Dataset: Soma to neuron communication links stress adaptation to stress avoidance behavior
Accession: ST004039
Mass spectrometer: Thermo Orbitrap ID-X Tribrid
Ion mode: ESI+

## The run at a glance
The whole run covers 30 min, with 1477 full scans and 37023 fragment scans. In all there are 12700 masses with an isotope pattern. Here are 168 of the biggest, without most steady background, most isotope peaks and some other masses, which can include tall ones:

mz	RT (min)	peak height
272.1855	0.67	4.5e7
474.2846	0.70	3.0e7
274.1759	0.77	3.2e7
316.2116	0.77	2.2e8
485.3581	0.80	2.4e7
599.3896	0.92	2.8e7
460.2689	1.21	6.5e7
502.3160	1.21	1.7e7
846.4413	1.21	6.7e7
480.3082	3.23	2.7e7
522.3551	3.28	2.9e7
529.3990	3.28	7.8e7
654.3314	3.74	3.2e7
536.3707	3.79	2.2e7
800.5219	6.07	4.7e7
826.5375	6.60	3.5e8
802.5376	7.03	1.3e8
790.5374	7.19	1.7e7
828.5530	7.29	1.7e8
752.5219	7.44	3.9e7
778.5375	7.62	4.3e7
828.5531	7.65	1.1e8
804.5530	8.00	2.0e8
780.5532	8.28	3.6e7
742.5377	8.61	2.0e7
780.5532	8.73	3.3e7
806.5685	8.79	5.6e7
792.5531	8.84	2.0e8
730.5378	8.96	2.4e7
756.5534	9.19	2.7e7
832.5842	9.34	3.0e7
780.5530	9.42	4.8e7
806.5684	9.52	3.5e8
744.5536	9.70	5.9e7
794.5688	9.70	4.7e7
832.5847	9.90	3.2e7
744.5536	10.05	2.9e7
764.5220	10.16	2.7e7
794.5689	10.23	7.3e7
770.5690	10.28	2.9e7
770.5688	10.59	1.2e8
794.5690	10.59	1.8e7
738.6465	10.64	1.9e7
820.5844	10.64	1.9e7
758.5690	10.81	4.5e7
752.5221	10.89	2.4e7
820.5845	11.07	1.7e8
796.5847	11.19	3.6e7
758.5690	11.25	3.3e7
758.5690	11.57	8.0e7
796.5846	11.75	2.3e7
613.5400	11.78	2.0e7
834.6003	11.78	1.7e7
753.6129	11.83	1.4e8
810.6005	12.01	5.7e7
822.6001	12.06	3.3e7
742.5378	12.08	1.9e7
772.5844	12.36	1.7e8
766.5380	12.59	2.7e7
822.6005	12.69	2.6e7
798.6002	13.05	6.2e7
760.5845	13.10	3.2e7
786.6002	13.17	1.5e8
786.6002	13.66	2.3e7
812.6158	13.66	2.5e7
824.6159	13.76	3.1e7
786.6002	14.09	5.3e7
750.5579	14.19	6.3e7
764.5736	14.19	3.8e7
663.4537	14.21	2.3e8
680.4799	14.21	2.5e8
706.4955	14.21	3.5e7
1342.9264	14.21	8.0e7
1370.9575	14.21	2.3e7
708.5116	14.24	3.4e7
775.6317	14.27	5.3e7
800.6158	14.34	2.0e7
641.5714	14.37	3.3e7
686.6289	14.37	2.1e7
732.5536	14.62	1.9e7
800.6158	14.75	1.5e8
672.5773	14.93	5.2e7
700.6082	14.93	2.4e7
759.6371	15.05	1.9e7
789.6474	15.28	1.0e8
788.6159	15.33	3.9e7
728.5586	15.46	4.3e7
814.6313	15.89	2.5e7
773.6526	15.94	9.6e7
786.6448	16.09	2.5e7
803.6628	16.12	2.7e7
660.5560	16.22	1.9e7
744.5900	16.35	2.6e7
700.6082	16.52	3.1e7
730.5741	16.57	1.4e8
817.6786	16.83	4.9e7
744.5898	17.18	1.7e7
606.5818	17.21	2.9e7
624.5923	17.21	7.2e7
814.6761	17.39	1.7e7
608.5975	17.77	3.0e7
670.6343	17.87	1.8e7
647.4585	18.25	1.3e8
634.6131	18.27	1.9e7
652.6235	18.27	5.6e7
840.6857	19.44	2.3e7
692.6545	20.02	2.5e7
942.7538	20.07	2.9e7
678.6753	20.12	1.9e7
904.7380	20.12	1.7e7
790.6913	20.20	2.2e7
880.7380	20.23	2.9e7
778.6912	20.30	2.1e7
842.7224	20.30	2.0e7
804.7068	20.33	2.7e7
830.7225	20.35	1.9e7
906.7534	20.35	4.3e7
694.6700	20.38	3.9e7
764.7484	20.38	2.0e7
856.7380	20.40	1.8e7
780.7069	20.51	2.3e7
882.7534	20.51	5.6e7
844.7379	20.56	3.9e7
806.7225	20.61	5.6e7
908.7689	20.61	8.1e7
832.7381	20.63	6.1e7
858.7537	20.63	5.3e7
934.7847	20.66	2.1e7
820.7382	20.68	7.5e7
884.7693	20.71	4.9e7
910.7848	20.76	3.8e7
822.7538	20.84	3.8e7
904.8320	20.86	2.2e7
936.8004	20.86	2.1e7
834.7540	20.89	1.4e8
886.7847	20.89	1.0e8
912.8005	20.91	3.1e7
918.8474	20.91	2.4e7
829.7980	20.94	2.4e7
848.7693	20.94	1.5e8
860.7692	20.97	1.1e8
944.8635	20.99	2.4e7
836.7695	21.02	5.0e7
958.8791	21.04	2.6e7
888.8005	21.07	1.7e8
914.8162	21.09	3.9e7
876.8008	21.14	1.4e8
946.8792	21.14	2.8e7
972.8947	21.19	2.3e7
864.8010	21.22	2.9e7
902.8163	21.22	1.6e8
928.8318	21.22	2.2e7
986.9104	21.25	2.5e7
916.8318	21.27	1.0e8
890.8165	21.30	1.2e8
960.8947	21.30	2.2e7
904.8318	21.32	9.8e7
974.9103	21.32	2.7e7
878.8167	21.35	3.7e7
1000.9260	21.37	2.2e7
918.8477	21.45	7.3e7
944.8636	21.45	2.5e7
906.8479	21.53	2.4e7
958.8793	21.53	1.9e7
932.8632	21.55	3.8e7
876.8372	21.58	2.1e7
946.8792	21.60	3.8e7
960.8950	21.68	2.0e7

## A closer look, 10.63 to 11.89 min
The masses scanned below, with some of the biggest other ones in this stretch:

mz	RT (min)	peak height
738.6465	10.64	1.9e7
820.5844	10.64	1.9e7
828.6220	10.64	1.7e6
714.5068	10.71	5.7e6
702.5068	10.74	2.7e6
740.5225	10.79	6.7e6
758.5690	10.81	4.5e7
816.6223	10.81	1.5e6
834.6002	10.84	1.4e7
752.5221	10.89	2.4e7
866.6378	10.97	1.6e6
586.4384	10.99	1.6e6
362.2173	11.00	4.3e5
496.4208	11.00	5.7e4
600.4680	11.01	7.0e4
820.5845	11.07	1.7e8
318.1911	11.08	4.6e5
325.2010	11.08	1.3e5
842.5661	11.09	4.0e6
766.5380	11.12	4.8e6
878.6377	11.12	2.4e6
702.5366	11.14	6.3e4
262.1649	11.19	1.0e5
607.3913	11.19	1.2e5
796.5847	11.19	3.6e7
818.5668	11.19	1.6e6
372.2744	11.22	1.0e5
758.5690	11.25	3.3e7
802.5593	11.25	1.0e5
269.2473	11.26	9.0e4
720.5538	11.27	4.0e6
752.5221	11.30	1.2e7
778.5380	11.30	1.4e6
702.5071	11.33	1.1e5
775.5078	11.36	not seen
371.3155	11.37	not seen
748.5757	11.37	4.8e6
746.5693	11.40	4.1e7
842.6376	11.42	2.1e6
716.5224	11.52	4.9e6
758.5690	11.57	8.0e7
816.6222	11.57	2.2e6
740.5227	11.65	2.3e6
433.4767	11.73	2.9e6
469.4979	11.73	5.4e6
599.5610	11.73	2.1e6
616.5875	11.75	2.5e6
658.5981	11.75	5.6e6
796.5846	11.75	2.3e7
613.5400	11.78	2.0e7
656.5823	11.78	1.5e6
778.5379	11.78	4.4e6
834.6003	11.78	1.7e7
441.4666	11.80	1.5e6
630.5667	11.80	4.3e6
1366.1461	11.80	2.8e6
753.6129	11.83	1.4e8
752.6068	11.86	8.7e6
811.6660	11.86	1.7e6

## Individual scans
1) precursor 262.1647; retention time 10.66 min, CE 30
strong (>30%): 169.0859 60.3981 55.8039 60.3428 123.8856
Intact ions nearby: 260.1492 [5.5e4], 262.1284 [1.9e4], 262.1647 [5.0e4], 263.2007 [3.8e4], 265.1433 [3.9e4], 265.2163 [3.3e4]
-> Ion formula probably C12H24NO5+. A better scan would help confirm this. Some main peaks are unassigned, so the spectrum may be mixed.

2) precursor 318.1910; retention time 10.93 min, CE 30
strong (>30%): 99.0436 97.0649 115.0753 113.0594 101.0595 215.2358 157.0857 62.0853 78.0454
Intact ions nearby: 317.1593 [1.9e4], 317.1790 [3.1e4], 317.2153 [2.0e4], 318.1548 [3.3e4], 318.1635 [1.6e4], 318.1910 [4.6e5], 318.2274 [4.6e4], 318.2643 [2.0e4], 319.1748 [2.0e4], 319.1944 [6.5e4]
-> C15H28NO6+; most likely C15H24O6 as [M+NH4]+. No structure assigned. (p = 0.88).
Fragment ions: 78.0454 = C6H6+•; 97.0649 = C6H9O+; 99.0436 = C5H7O2+; 101.0595 = C5H9O2+; 113.0594 = C6H9O2+; 115.0753 = C6H11O2+; 157.0857 = C8H13O3+

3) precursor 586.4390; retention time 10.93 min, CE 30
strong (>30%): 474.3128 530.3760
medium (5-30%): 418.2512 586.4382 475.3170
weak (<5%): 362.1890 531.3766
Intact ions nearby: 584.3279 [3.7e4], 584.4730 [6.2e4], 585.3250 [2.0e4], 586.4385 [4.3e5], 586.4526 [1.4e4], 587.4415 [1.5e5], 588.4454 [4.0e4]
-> C36H61NO3P+; most likely C36H60NO3P as [M+H]+. No structure assigned. (p = 0.82).
Structure candidates for C36H60NO3P [M+H]+, most likely first: CCCCN(CCCC)P(=O)(Oc1ccc(C(C)(C)C)cc1C(C)(C)C)Oc1ccc(C(C)(C)C)cc1C(C)(C)C (in silico): 0.11; CC(C)(C)c1cc(C(C)(C)C)c(OP(N)(=O)Oc2c(C(C)(C)C)cc(C(C)(C)C)cc2C(C)(C)C)c(C(C)(C)C)c1 (in silico): 0.03; other: 0.86
Fragment ions: 474.3128 = C28H45NO3P+; 530.3760 = C32H53NO3P+ loss of C4H8; 586.4382 = C36H61NO3P+ (precursor)

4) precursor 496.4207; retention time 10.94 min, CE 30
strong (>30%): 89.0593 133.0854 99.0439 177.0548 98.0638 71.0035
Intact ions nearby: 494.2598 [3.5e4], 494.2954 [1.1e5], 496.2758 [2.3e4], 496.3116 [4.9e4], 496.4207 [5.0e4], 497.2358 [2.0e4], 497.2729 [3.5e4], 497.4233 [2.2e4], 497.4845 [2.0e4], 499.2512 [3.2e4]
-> C26H58NO7+; most likely C26H54O7 as [M+NH4]+. No structure assigned. (p = 0.92) Likely class: Organooxygen compounds. A better scan would help confirm this. The spectrum may be mixed.
Structure candidates for C26H54O7 [M+NH4]+, most likely first: 3,6,9,12,15,18-Hexaoxadotriacontan-1-ol, CCCCCCCCCCCCCCOCCOCCOCCOCCOCCOCCO: 0.42; other: 0.58
Fragment ions: 99.0439 = C5H7O2+

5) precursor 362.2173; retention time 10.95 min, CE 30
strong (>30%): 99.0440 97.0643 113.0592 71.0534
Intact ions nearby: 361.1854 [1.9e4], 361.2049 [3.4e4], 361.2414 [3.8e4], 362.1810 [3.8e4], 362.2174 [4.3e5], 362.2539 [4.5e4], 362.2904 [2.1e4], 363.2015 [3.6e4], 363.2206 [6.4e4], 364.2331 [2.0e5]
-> C17H32NO7+; most likely C17H28O7 as [M+NH4]+. No structure assigned. (p = 0.72).
Structure candidates for C17H28O7 [M+NH4]+, most likely first: [6-oxo-6-(2-prop-2-enoyloxyethoxy)hexyl] 6-hydroxyhexanoate, C=CC(=O)OCCOC(=O)CCCCCOC(=O)CCCCCO: 0.48; other: 0.52
Fragment ions: 97.0643 = C6H9O+; 99.0440 = C5H7O2+; 113.0592 = C6H9O2+

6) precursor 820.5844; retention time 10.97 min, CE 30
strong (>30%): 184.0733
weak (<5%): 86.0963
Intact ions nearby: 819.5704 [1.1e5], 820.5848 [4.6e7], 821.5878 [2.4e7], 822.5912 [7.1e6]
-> C47H83NO8P+; most likely C47H82NO8P as [M+H]+. No structure assigned. (p = 0.96). Likely class: Glycerophospholipids.
Fragment ions: 184.0733 = C5H15NO4P+

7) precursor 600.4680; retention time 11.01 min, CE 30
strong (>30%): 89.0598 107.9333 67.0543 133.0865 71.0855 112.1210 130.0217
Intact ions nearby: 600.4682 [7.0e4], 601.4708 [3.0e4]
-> [M+NH4]+ of C30H62O10: Polidocanol, CCCCCCCCCCCCOCCOCCOCCOCCOCCOCCOCCOCCOCCO, or an isomer much like it. (p = 0.96). Likely class: Organooxygen compounds.
Structure candidates for C30H62O10 [M+NH4]+, most likely first: Polidocanol, CCCCCCCCCCCCOCCOCCOCCOCCOCCOCCOCCOCCOCCO: 0.47; CCCCCCCOCCOCCOCCOCCOCCOCCOCCOCCOCCOCCCCC: 0.07; other: 0.46
Fragment ions: 67.0543 = C5H7+; 71.0855 = C5H11+; 89.0598 = C4H9O2+; 133.0865 = C6H13O3+

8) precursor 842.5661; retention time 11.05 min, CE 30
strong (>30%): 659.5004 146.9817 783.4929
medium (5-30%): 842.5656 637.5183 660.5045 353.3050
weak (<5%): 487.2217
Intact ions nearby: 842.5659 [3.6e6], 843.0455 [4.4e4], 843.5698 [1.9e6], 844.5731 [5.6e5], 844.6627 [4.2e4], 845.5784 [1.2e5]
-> Comes out with scan 6, and together they fit one molecule, C47H82NO8P, as [M+H]+ there and [M+Na]+ here. So this ion is probably C47H82NNaO8P+.
Fragment ions: 146.9817 = C2H5NaO4P+; 353.3050 = C22H41O3+; 637.5183 = C42H69O4+; 783.4929 = C44H73NaO8P+ loss of C3H9N; 842.5656 = C47H82NNaO8P+ (precursor)

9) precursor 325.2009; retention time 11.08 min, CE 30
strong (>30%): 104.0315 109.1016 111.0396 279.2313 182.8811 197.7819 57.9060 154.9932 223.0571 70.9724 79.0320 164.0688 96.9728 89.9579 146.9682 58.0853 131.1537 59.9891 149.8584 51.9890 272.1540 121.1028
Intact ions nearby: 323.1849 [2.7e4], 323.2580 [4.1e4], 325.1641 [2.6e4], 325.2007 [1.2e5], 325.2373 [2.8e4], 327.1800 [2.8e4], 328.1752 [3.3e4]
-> Ion formula probably C18H29O5+. The call may need more than this one scan. Some main peaks are unassigned, so the spectrum may be mixed.

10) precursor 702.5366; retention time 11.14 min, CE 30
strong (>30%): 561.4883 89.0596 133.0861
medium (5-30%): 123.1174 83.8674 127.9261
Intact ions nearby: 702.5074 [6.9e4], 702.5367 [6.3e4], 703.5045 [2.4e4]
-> Small ions: 133.0861 C6H13O3+, 89.0596 C4H9O2+. The spectrum may be mixed.

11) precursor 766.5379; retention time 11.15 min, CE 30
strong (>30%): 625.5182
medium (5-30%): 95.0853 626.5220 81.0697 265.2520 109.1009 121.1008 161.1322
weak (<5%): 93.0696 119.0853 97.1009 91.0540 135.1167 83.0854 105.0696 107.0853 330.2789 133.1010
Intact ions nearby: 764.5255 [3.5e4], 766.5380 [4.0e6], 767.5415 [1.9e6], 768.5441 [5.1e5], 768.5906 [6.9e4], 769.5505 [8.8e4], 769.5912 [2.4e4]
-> Fragments are those of a phosphatidylethanolamine. Mass fits PE 38:5, C43H76NO8P, as [M+H]+.
Fragment ions: 81.0697 = C6H9+; 83.0854 = C6H11+; 91.0540 = C7H7+; 93.0696 = C7H9+; 95.0853 = C7H11+; 97.1009 = C7H13+; 105.0696 = C8H9+; 109.1009 = C8H13+; 119.0853 = C9H11+; 121.1008 = C9H13+; 135.1167 = C10H15+; 161.1322 = C12H17+; 265.2520 = C18H33O+; 625.5182 = C41H69O4+

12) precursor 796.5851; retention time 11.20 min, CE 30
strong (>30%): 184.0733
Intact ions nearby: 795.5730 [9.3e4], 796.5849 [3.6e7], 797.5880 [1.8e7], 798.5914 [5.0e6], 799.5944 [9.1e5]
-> Ion formula probably C45H83NO8P+.
Fragment ions: 184.0733 = C5H15NO4P+

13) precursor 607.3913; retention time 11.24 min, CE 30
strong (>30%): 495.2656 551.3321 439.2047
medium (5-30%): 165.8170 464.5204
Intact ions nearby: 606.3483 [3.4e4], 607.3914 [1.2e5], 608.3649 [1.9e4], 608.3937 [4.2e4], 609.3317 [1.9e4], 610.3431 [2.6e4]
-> C38H56O4P+; most likely C38H55O4P as [M+H]+. No structure assigned. A better scan would help confirm this. (p = 0.82).
Structure candidates for C38H55O4P [M+H]+, most likely first: CC(C)(C)c1ccc(OP(=O)(Oc2ccc(C(C)(C)C)cc2C(C)(C)C)Oc2ccc(C(C)(C)C)cc2C(C)(C)C)cc1 (in silico): 0.13; (2-tert-butylphenyl) bis(2,4-ditert-butylphenyl) phosphate, CC(C)(C)c1ccc(OP(=O)(Oc2ccccc2C(C)(C)C)Oc2ccc(C(C)(C)C)cc2C(C)(C)C)c(C(C)(C)C)c1: 0.03; other: 0.84
Fragment ions: 495.2656 = C30H40O4P+

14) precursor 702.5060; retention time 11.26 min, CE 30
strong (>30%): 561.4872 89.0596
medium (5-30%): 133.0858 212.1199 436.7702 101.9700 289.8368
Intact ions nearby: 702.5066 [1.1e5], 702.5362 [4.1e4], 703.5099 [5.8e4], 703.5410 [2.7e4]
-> Ion formula probably C38H73NO8P+.
Fragment ions: 561.4872 = C36H65O4+

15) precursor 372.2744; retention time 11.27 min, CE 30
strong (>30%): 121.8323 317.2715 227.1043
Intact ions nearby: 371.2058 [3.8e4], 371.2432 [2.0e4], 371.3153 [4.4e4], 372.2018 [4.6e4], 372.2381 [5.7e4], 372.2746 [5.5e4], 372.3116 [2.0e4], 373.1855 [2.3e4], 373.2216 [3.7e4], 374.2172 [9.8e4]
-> Composition C20H38NO5+; not identified further. A better scan would help confirm this. The spectrum may be mixed.

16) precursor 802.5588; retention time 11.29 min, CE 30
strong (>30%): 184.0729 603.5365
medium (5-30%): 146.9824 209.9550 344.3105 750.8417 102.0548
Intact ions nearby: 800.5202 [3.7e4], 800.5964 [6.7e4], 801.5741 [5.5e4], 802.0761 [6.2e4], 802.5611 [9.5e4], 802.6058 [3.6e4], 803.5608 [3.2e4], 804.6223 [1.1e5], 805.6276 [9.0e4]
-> C43H81NO10P+; most likely C43H80NO10P as [M+H]+. No structure assigned. (p = 0.86) Likely class: Glycerophospholipids. The spectrum may be mixed.
Structure candidates for C43H80NO10P [M+H]+, most likely first: CCCCCCCCC=CCCCCCCCC(=O)OCC(COP(=O)(O)OCCNCC(=O)O)OC(=O)CCCCCCCC=CCCCCCCCC (in silico): 0.05; CCCCCCCCC=CCCCCCCCC(=O)OCC(COP(=O)(O)OCC(N)C(=O)OC)OC(=O)CCCCCCCC=CCCCCCCCC: 0.05; CCCCCCCCC=CCCCCCCCC(=O)OCC(COP(=O)(O)OC(C)C(N)C(=O)O)OC(=O)CCCCCCCC=CCCCCCCCC: 0.04; other: 0.86
Fragment ions: 102.0548 = C4H8NO2+; 184.0729 = C5H15NO4P+; 209.9550 = C4H3O8P+•; 603.5365 = C42H69NO+•

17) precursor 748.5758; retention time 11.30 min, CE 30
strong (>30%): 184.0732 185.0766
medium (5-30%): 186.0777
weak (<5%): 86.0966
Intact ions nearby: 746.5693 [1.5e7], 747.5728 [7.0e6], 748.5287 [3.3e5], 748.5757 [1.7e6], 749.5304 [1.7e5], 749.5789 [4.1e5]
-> Likely the lipid PC 33:1 (C41H80NO8P, [M+H]+). The selected precursor is its M+2 isotope peak. (p = 0.89)

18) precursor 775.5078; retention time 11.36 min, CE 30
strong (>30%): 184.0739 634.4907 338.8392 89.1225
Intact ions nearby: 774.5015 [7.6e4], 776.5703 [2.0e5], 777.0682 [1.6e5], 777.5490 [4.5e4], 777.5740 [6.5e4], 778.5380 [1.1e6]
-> Ion formula probably C42H74NNaO8P+. The selected precursor is its M+1 isotope peak. (p = 0.86)

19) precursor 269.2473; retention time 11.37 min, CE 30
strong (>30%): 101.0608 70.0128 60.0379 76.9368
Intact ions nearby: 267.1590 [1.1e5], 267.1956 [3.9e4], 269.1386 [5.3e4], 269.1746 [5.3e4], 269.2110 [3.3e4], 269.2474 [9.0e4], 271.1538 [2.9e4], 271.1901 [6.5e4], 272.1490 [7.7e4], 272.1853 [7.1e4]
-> Composition C17H33O2+; not identified further. A better scan would help confirm this. Some main peaks are unassigned, so the spectrum may be mixed. The spectrum may be mixed.

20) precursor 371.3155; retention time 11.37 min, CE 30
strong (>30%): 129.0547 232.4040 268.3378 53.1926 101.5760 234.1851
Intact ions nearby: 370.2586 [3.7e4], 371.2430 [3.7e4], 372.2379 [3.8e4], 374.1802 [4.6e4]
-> Ion formula probably C22H43O4+. Some main peaks are unassigned, so the spectrum may be mixed.

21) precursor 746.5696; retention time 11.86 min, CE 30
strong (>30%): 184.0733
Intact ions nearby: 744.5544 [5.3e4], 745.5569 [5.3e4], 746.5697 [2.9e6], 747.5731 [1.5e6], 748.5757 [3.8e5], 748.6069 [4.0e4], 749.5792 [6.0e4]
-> C41H81NO8P+; most likely C41H80NO8P as [M+H]+. No structure assigned. (p = 0.89). Likely class: Glycerophospholipids.
Fragment ions: 184.0733 = C5H15NO4P+

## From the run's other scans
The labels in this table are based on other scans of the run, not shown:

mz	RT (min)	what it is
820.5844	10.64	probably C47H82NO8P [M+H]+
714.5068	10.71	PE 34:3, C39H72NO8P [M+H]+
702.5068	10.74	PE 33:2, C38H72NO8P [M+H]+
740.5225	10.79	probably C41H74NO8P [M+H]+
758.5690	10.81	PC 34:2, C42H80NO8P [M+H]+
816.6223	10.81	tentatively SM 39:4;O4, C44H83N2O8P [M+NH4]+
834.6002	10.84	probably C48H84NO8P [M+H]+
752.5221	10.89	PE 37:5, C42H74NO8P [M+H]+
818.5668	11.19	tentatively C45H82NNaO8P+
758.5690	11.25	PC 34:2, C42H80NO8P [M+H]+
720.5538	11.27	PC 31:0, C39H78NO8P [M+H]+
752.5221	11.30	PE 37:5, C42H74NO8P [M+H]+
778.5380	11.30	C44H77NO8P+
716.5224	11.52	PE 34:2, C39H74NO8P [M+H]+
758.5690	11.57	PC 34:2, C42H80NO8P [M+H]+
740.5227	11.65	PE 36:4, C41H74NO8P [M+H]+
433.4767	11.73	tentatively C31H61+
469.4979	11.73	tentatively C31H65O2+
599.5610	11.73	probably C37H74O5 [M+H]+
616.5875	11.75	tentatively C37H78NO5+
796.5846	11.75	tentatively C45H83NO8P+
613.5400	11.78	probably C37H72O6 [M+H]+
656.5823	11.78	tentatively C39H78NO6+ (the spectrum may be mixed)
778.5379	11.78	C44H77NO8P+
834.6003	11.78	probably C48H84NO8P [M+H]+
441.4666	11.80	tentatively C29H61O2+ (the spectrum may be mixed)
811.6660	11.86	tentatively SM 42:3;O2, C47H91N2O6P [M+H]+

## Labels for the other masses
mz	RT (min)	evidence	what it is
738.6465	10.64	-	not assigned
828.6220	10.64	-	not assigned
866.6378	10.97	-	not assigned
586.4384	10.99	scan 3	probably C36H60NO3P [M+H]+
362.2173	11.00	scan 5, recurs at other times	probably C17H28O7 [M+NH4]+ (perhaps background, or a peak's tail)
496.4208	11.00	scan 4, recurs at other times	probably C26H54O7 [M+NH4]+ (the spectrum may be mixed) (perhaps background, or a peak's tail)
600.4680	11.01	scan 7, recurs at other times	Polidocanol or an isomer, C30H62O10 [M+NH4]+, usually a lab contaminant (perhaps background, or a peak's tail)
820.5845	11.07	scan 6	probably C47H82NO8P [M+H]+
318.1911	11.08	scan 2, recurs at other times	probably C15H24O6 [M+NH4]+ (perhaps background, or a peak's tail)
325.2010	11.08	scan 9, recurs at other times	tentatively C18H29O5+ (the spectrum may be mixed) (perhaps background, or a peak's tail)
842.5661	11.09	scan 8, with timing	probably [M+Na]+ of the molecule that gives 820.5845 (C47H82NO8P)
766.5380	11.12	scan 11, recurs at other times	PE 38:5, C43H76NO8P [M+H]+ (perhaps background, or a peak's tail)
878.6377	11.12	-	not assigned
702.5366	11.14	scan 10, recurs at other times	not assigned (perhaps background, or a peak's tail)
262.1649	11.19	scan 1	tentatively C12H24NO5+ (the spectrum may be mixed)
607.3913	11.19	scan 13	probably C38H55O4P [M+H]+
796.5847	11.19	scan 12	tentatively C45H83NO8P+
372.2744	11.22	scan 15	probably C20H38NO5+ (the spectrum may be mixed)
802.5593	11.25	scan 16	probably C43H80NO10P [M+H]+ (the spectrum may be mixed)
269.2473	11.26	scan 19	probably C17H33O2+ (the spectrum may be mixed)
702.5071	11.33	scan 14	tentatively C38H73NO8P+
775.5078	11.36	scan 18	perhaps an isotope peak of C42H74NNaO8P+ (not in the survey scan, so doubtful)
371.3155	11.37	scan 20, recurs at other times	tentatively C22H43O4+ (the spectrum may be mixed) (not in the survey scan, so doubtful) (perhaps background, or a peak's tail)
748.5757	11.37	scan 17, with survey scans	probably an isotope peak of 746.5693
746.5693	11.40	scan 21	probably C41H80NO8P [M+H]+
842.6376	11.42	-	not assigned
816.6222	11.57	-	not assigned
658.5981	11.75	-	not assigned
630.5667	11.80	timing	probably [M+NH4]+ of the molecule that gives 613.5400 (C37H72O6)
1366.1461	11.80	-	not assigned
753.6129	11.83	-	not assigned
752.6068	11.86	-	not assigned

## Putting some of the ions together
- At 11.07 min, 2 masses probably come from one molecule, C47H82NO8P: 820.5845 [M+H]+ and 842.5661 [M+Na]+.
- At 11.78 min, 2 masses probably come from one molecule, C37H72O6: 613.5400 [M+H]+ and 630.5667 [M+NH4]+.